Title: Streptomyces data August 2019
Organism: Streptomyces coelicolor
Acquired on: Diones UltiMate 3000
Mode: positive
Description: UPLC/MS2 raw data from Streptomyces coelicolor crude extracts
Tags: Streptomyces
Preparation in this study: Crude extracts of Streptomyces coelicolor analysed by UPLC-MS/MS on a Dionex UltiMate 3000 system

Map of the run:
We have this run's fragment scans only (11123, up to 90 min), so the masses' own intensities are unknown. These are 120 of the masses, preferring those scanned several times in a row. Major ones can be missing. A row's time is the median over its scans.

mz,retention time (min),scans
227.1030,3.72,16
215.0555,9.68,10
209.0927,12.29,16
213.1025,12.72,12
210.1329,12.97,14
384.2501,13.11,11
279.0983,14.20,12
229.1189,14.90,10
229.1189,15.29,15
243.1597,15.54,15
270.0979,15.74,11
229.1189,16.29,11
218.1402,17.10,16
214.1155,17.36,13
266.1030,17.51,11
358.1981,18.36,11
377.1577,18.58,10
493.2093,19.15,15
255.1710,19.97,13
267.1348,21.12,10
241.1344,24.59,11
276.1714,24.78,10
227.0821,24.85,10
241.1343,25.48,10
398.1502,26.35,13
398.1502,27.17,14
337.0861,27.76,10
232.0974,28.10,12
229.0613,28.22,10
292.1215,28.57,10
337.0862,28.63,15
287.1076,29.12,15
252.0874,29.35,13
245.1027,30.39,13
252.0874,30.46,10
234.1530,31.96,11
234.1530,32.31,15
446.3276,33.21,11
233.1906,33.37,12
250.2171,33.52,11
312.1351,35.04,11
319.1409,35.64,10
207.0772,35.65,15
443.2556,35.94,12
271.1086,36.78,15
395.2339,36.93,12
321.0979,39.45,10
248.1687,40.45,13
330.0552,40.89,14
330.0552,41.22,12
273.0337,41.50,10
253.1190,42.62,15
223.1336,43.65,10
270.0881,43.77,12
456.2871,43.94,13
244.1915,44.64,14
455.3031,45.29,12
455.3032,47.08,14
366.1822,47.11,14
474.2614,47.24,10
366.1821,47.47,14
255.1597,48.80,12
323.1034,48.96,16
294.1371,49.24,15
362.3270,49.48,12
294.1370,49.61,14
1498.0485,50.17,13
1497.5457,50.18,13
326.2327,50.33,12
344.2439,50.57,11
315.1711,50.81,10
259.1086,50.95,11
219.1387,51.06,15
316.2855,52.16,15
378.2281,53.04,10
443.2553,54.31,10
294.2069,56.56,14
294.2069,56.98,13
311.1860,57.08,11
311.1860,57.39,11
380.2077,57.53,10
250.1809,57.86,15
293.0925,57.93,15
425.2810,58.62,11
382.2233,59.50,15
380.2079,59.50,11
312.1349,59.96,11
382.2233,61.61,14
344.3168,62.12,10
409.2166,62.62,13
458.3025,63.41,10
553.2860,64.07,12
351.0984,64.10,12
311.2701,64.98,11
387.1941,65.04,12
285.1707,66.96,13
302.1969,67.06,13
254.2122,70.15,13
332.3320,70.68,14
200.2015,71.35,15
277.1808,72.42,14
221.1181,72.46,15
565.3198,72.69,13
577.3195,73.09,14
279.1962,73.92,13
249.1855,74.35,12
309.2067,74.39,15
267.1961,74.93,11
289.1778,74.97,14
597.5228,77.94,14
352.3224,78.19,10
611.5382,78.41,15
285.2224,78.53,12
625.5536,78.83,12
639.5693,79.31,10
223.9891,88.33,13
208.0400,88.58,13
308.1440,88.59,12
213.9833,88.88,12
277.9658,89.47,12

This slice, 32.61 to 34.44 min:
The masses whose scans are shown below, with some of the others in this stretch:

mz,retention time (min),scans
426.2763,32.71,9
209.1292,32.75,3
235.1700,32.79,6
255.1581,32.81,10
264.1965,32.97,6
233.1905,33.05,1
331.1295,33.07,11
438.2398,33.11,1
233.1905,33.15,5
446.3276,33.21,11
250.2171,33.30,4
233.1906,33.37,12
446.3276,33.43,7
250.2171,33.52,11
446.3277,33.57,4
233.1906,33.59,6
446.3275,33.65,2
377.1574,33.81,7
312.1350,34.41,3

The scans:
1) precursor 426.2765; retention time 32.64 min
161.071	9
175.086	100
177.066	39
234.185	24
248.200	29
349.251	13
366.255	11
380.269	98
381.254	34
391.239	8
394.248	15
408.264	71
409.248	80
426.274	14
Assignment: The ion is C25H36N3O3+. Confidence 1.00.
Annotated peaks:
- 161.071: C9H9N2O+
- 175.086: C10H11N2O+
- 177.066: C9H9N2O2+
- 234.185: C15H24NO+ (loss of C10H12N2O2)
- 248.200: C16H26NO+ (loss of C9H10N2O2)
- 349.251: C23H31N3+•
- 366.255: C23H32N3O+ (loss of C2H4O2)
- 380.269: C24H34N3O+ (loss of CH2O2)
- 381.254: C24H33N2O2+ (loss of CH3NO)
- 391.239: C25H31N2O2+ (loss of H2O + NH3)
- 408.264: C25H34N3O2+ (loss of H2O)
- 409.248: C25H33N2O3+ (loss of NH3)
- 426.274: C25H36N3O3+ (precursor)

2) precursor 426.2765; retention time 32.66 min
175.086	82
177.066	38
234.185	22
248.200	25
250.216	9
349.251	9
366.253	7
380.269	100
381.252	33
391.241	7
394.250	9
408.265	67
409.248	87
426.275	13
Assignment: The ion is C25H36N3O3+. Confidence 1.00.
Annotated peaks:
- 175.086: C10H11N2O+
- 177.066: C9H9N2O2+
- 234.185: C15H24NO+ (loss of C10H12N2O2)
- 248.200: C16H26NO+ (loss of C9H10N2O2)
- 380.269: C24H34N3O+ (loss of CH2O2)
- 394.250: C24H32N3O2+ (loss of CH4O)
- 408.265: C25H34N3O2+ (loss of H2O)
- 409.248: C25H33N2O3+ (loss of NH3)
- 426.275: C25H36N3O3+ (precursor)

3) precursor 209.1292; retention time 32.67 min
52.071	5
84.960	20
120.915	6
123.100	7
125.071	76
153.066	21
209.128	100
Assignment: The ion is C11H17N2O2+. Confidence 0.97.
Annotated peaks:
- 125.071: C6H9N2O+ (loss of C5H8O)
- 153.066: C7H9N2O2+ (loss of C4H8)
- 209.128: C11H17N2O2+ (precursor)

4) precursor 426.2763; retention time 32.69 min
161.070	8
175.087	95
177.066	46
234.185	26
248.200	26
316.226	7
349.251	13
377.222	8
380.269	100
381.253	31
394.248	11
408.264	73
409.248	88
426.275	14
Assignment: The ion is C25H36N3O3+. Confidence 1.00.
Annotated peaks:
- 161.070: C9H9N2O+
- 175.087: C10H11N2O+
- 177.066: C9H9N2O2+
- 234.185: C15H24NO+ (loss of C10H12N2O2)
- 349.251: C23H31N3+•
- 380.269: C24H34N3O+ (loss of CH2O2)
- 408.264: C25H34N3O2+ (loss of H2O)
- 409.248: C25H33N2O3+ (loss of NH3)
- 426.275: C25H36N3O3+ (precursor)

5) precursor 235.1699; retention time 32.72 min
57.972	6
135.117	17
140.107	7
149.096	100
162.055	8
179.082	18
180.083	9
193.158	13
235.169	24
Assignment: The ion is C15H23O2+. Confidence 1.00.
Annotated peaks:
- 135.117: C10H15+ (loss of C5H8O2)
- 149.096: C10H13O+ (loss of C5H10O)
- 193.158: C13H21O+ (loss of C2H2O)
- 235.169: C15H23O2+ (precursor)

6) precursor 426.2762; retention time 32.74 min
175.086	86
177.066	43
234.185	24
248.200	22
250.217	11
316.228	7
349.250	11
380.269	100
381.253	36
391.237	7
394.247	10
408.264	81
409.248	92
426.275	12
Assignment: The ion is C25H36N3O3+. Confidence 1.00.
Annotated peaks:
- 175.086: C10H11N2O+
- 177.066: C9H9N2O2+
- 234.185: C15H24NO+ (loss of C10H12N2O2)
- 250.217: C16H28NO+ (loss of C9H8N2O2)
- 316.228: C20H30NO2+ (loss of C5H6N2O)
- 349.250: C20H33N2O3+ (loss of C5H3N)
- 380.269: C24H34N3O+ (loss of CH2O2)
- 381.253: C24H33N2O2+ (loss of CH3NO)
- 391.237: C25H31N2O2+ (loss of H2O + NH3)
- 408.264: C25H34N3O2+ (loss of H2O)
- 409.248: C25H33N2O3+ (loss of NH3)
- 426.275: C25H36N3O3+ (precursor)

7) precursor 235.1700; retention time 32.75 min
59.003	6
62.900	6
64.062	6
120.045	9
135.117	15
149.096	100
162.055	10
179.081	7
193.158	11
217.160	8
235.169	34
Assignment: The ion is C15H23O2+. Confidence 1.00.
Annotated peaks:
- 135.117: C10H15+ (loss of C5H8O2)
- 149.096: C10H13O+ (loss of C5H10O)
- 193.158: C13H21O+ (loss of C2H2O)
- 235.169: C15H23O2+ (precursor)

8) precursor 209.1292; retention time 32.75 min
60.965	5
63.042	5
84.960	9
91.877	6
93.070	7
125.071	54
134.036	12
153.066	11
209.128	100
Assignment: The ion is C11H17N2O2+. Confidence 0.99.
Annotated peaks:
- 93.070: C7H9+ (loss of C4H8N2O2)
- 125.071: C6H9N2O+ (loss of C5H8O)
- 134.036: C8H6O2+•
- 153.066: C7H9N2O2+ (loss of C4H8)
- 209.128: C11H17N2O2+ (precursor)

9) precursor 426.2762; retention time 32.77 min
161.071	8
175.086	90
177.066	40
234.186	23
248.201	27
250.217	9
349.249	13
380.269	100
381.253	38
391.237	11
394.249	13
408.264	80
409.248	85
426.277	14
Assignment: The ion is C25H36N3O3+. Confidence 1.00.
Annotated peaks:
- 161.071: C9H9N2O+
- 175.086: C10H11N2O+
- 177.066: C9H9N2O2+
- 234.186: C15H24NO+ (loss of C10H12N2O2)
- 248.201: C16H26NO+ (loss of C9H10N2O2)
- 250.217: C16H28NO+ (loss of C9H8N2O2)
- 349.249: C20H33N2O3+ (loss of C5H3N)
- 380.269: C24H34N3O+ (loss of CH2O2)
- 381.253: C24H33N2O2+ (loss of CH3NO)
- 394.249: C24H32N3O2+ (loss of CH4O)
- 408.264: C25H34N3O2+ (loss of H2O)
- 409.248: C25H33N2O3+ (loss of NH3)
- 426.277: C25H36N3O3+ (precursor)

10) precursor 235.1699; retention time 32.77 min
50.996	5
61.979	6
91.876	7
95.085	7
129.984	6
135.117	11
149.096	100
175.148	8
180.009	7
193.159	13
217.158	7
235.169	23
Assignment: The ion is C15H23O2+. Confidence 1.00.
Annotated peaks:
- 95.085: C7H11+ (loss of C8H12O2)
- 135.117: C10H15+ (loss of C5H8O2)
- 149.096: C10H13O+ (loss of C5H10O)
- 175.148: C13H19+ (loss of C2H4O2)
- 193.159: C13H21O+ (loss of C2H2O)
- 217.158: C15H21O+ (loss of H2O)
- 235.169: C15H23O2+ (precursor)

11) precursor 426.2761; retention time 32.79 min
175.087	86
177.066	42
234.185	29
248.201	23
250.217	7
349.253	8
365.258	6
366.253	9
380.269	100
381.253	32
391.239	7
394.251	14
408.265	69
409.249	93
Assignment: The ion is C25H36N3O3+. Confidence 1.00.
Annotated peaks:
- 175.087: C10H11N2O+
- 177.066: C9H9N2O2+
- 234.185: C15H24NO+ (loss of C10H12N2O2)
- 248.201: C16H26NO+ (loss of C9H10N2O2)
- 250.217: C16H28NO+ (loss of C9H8N2O2)
- 365.258: C24H33N2O+ (loss of CH3NO2)
- 380.269: C24H34N3O+ (loss of CH2O2)
- 381.253: C24H33N2O2+ (loss of CH3NO)
- 391.239: C25H31N2O2+ (loss of H2O + NH3)
- 408.265: C25H34N3O2+ (loss of H2O)
- 409.249: C25H33N2O3+ (loss of NH3)

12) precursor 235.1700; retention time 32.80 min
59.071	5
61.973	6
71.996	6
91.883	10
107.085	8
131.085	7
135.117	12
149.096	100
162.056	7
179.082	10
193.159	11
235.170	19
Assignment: The ion is C15H23O2+. Confidence 1.00.
Annotated peaks:
- 107.085: C8H11+ (loss of C7H12O2)
- 131.085: C10H11+ (loss of C5H12O2)
- 135.117: C10H15+ (loss of C5H8O2)
- 149.096: C10H13O+ (loss of C5H10O)
- 193.159: C13H21O+ (loss of C2H2O)
- 235.170: C15H23O2+ (precursor)

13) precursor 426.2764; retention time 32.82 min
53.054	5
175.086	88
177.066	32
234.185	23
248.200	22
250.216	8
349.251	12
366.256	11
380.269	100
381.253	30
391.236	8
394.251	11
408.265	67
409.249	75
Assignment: The ion is C25H36N3O3+. Confidence 1.00.
Annotated peaks:
- 175.086: C10H11N2O+
- 177.066: C9H9N2O2+
- 234.185: C15H24NO+ (loss of C10H12N2O2)
- 248.200: C16H26NO+ (loss of C9H10N2O2)
- 349.251: C23H31N3+•
- 380.269: C24H34N3O+ (loss of CH2O2)
- 381.253: C24H33N2O2+ (loss of CH3NO)
- 408.265: C25H34N3O2+ (loss of H2O)
- 409.249: C25H33N2O3+ (loss of NH3)

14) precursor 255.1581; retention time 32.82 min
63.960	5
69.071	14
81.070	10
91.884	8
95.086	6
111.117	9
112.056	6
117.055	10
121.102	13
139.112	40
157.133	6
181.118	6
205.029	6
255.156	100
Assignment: Fragments with one fitting formula: 139.112 C9H15O+, 121.102 C9H13+, 117.055 C5H9O3+, 111.117 C8H15+, 95.086 C7H11+.

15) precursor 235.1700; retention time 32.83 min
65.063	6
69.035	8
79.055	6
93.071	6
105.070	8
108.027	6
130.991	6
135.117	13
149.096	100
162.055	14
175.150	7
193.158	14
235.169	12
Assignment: The ion is C15H23O2+. Confidence 1.00.
Annotated peaks:
- 93.071: C7H9+ (loss of C8H14O2)
- 105.070: C8H9+ (loss of C7H14O2)
- 135.117: C10H15+ (loss of C5H8O2)
- 149.096: C10H13O+ (loss of C5H10O)
- 193.158: C13H21O+ (loss of C2H2O)
- 235.169: C15H23O2+ (precursor)

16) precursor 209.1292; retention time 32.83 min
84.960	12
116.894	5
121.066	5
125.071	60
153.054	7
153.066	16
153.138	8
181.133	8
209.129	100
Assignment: The ion is C11H17N2O2+. Confidence 0.97.
Annotated peaks:
- 121.066: C8H9O+ (loss of C3H8N2O)
- 125.071: C6H9N2O+ (loss of C5H8O)
- 153.066: C7H9N2O2+ (loss of C4H8)
- 153.138: C9H17N2+ (loss of C2O2)
- 181.133: C10H17N2O+ (loss of CO)
- 209.129: C11H17N2O2+ (precursor)

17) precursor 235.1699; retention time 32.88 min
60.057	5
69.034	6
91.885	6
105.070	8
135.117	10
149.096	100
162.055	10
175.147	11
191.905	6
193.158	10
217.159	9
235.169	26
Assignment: The ion is C15H23O2+. Confidence 1.00.
Annotated peaks:
- 69.034: C4H5O+ (loss of C11H18O)
- 105.070: C8H9+ (loss of C7H14O2)
- 135.117: C10H15+ (loss of C5H8O2)
- 149.096: C10H13O+ (loss of C5H10O)
- 193.158: C13H21O+ (loss of C2H2O)
- 217.159: C15H21O+ (loss of H2O)
- 235.169: C15H23O2+ (precursor)

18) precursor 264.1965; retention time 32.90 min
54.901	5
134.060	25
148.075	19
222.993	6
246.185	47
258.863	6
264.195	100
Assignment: C16H26NO2+; most likely C16H25NO2 as [M+H]+. No structure assigned. Confidence 0.94.
Annotated peaks:
- 134.060: C8H8NO+ (loss of C8H18O)
- 148.075: C9H10NO+ (loss of C7H16O)
- 246.185: C16H24NO+ (loss of H2O)
- 264.195: C16H26NO2+ (precursor)

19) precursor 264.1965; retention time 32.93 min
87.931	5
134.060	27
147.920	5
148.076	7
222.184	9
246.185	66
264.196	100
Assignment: C16H26NO2+; most likely C16H25NO2 as [M+H]+. No structure assigned. Confidence 0.94.
Annotated peaks:
- 134.060: C8H8NO+ (loss of C8H18O)
- 148.076: C9H10NO+ (loss of C7H16O)
- 246.185: C16H24NO+ (loss of H2O)
- 264.196: C16H26NO2+ (precursor)

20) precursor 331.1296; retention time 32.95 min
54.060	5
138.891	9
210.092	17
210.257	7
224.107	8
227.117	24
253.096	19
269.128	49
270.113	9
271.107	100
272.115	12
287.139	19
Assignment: C17H19N2O5+; most likely C17H18N2O5 as [M+H]+. No structure assigned. Confidence 0.94.
Annotated peaks:
- 210.092: C14H12NO+ (loss of C3H7NO4)
- 224.107: C15H14NO+ (loss of C2H5NO4)
- 269.128: C16H17N2O2+ (loss of CH2O3)
- 270.113: C16H16NO3+ (loss of CH3NO2)
- 271.107: C15H15N2O3+ (loss of C2H4O2)
- 272.115: C15H16N2O3+•
- 287.139: C16H19N2O3+ (loss of CO2)

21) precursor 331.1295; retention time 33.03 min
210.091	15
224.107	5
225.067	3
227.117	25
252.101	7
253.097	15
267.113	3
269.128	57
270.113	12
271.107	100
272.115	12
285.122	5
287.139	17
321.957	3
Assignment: C17H19N2O5+; most likely C17H18N2O5 as [M+H]+. No structure assigned. Confidence 0.94.
Annotated peaks:
- 210.091: C14H12NO+ (loss of C3H7NO4)
- 224.107: C15H14NO+ (loss of C2H5NO4)
- 227.117: C14H15N2O+ (loss of C3H4O4)
- 252.101: C16H14NO2+ (loss of CH5NO3)
- 253.097: C15H13N2O2+ (loss of C2H6O3)
- 269.128: C16H17N2O2+ (loss of CH2O3)
- 270.113: C16H16NO3+ (loss of CH3NO2)
- 271.107: C15H15N2O3+ (loss of C2H4O2)
- 272.115: C15H16N2O3+•
- 287.139: C16H19N2O3+ (loss of CO2)

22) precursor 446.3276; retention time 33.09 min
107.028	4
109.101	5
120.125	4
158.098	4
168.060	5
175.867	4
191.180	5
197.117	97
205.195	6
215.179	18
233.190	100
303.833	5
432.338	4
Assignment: The ion is C27H44NO4+. Confidence 0.98.
Annotated peaks:
- 109.101: C8H13+
- 191.180: C14H23+
- 197.117: C11H17O3+
- 205.195: C15H25+
- 215.179: C16H23+
- 233.190: C16H25O+

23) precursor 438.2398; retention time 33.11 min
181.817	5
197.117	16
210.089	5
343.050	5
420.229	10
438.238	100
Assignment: C25H32N3O4+; most likely C25H31N3O4 as [M+H]+. No structure assigned. Confidence 0.74.
Annotated peaks:
- 197.117: C11H17O3+
- 210.089: C11H14O4+•
- 420.229: C25H30N3O3+ (loss of H2O)
- 438.238: C25H32N3O4+ (precursor)

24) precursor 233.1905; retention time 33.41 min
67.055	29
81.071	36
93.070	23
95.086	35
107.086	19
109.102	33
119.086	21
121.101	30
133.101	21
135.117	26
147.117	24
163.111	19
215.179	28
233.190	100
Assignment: The ion is C16H25O+. Confidence 1.00.
Annotated peaks:
- 67.055: C5H7+ (loss of C11H18O)
- 81.071: C6H9+ (loss of C10H16O)
- 93.070: C7H9+ (loss of C9H16O)
- 95.086: C7H11+ (loss of C9H14O)
- 107.086: C8H11+ (loss of C8H14O)
- 109.102: C8H13+ (loss of C8H12O)
- 119.086: C9H11+ (loss of C7H14O)
- 121.101: C9H13+ (loss of C7H12O)
- 133.101: C10H13+ (loss of C6H12O)
- 135.117: C10H15+ (loss of C6H10O)
- 147.117: C11H15+ (loss of C5H10O)
- 163.111: C11H15O+ (loss of C5H10)
- 215.179: C16H23+ (loss of H2O)
- 233.190: C16H25O+ (precursor)

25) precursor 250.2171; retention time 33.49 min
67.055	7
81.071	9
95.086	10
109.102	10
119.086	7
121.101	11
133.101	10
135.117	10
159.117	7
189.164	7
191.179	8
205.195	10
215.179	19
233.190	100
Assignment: The ion is C16H28NO+. Confidence 0.99.
Annotated peaks:
- 67.055: C5H7+ (loss of C11H21NO)
- 81.071: C6H9+ (loss of C10H19NO)
- 95.086: C7H11+ (loss of C9H17NO)
- 109.102: C8H13+ (loss of C8H15NO)
- 119.086: C9H11+ (loss of C7H17NO)
- 121.101: C9H13+ (loss of C7H15NO)
- 133.101: C10H13+ (loss of C6H15NO)
- 135.117: C10H15+ (loss of C6H13NO)
- 189.164: C14H21+ (loss of C2H7NO)
- 191.179: C14H23+ (loss of C2H5NO)
- 205.195: C15H25+ (loss of CH3NO)
- 215.179: C16H23+ (loss of H2O + NH3)
- 233.190: C16H25O+ (loss of NH3)

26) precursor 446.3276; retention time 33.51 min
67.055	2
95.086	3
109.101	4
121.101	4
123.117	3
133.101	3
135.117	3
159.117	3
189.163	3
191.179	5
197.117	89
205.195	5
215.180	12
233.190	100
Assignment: The ion is C27H44NO4+. Confidence 0.98.
Annotated peaks:
- 109.101: C8H13+
- 121.101: C9H13+
- 191.179: C14H23+
- 197.117: C11H17O3+
- 205.195: C15H25+
- 215.180: C16H23+
- 233.190: C16H25O+

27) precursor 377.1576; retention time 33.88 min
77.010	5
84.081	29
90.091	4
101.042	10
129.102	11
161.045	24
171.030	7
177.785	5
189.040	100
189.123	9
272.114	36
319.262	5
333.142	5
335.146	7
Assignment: C16H29N2O4S2+; most likely C16H28N2O4S2 as [M+H]+. No structure assigned. Confidence 0.98.
Annotated peaks:
- 84.081: C5H10N+
- 90.091: C4H12NO+
- 101.042: C5H9S+
- 129.102: C6H13N2O+
- 161.045: C7H13S2+
- 171.030: C8H11S2+
- 189.040: C8H13OS2+ (loss of C8H16N2O3)
- 189.123: C8H17N2O3+ (loss of C8H12OS2)
- 272.114: C13H22NOS2+ (loss of C3H7NO3)
- 335.146: C14H27N2O3S2+ (loss of C2H2O)
Structure candidates for C16H28N2O4S2 [M+H]+, most likely first:
- CC(=O)NC(CCCCNC(=O)CCCCC1CCSS1)C(=O)O (in silico): 22%
- not listed: 78%

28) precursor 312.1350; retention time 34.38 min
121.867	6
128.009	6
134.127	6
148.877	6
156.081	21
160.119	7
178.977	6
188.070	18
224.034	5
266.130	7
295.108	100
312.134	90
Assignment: The ion is C17H18N3O3+. Confidence 0.99.
Annotated peaks:
- 128.009: C3H2N3O3+ (loss of C14H16)
- 156.081: C11H10N+ (loss of C6H8N2O3)
- 188.070: C11H10NO2+ (loss of C6H8N2O)
- 266.130: C16H16N3O+ (loss of CH2O2)
- 295.108: C17H15N2O3+ (loss of NH3)
- 312.134: C17H18N3O3+ (precursor)

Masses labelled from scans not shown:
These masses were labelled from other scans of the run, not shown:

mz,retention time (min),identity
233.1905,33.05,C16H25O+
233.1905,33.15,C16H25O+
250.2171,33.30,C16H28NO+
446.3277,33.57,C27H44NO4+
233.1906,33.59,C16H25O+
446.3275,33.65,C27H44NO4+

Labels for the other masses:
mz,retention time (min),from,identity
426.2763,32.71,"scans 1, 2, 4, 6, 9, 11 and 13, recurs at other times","C25H36N3O3+ (perhaps background, or a peak's tail)"
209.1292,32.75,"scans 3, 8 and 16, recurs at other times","C11H17N2O2+ (perhaps background, or a peak's tail)"
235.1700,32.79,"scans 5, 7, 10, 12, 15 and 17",C15H23O2+
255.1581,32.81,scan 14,no label
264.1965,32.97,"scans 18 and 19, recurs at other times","probably C16H25NO2 [M+H]+ (perhaps background, or a peak's tail)"
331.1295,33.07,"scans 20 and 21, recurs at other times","probably C17H18N2O5 [M+H]+ (perhaps background, or a peak's tail)"
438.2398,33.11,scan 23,probably C25H31N3O4 [M+H]+
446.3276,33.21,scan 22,C27H44NO4+
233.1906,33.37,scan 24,C16H25O+
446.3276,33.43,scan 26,C27H44NO4+
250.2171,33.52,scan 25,C16H28NO+
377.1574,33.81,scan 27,probably C16H28N2O4S2 [M+H]+
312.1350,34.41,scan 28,C17H18N3O3+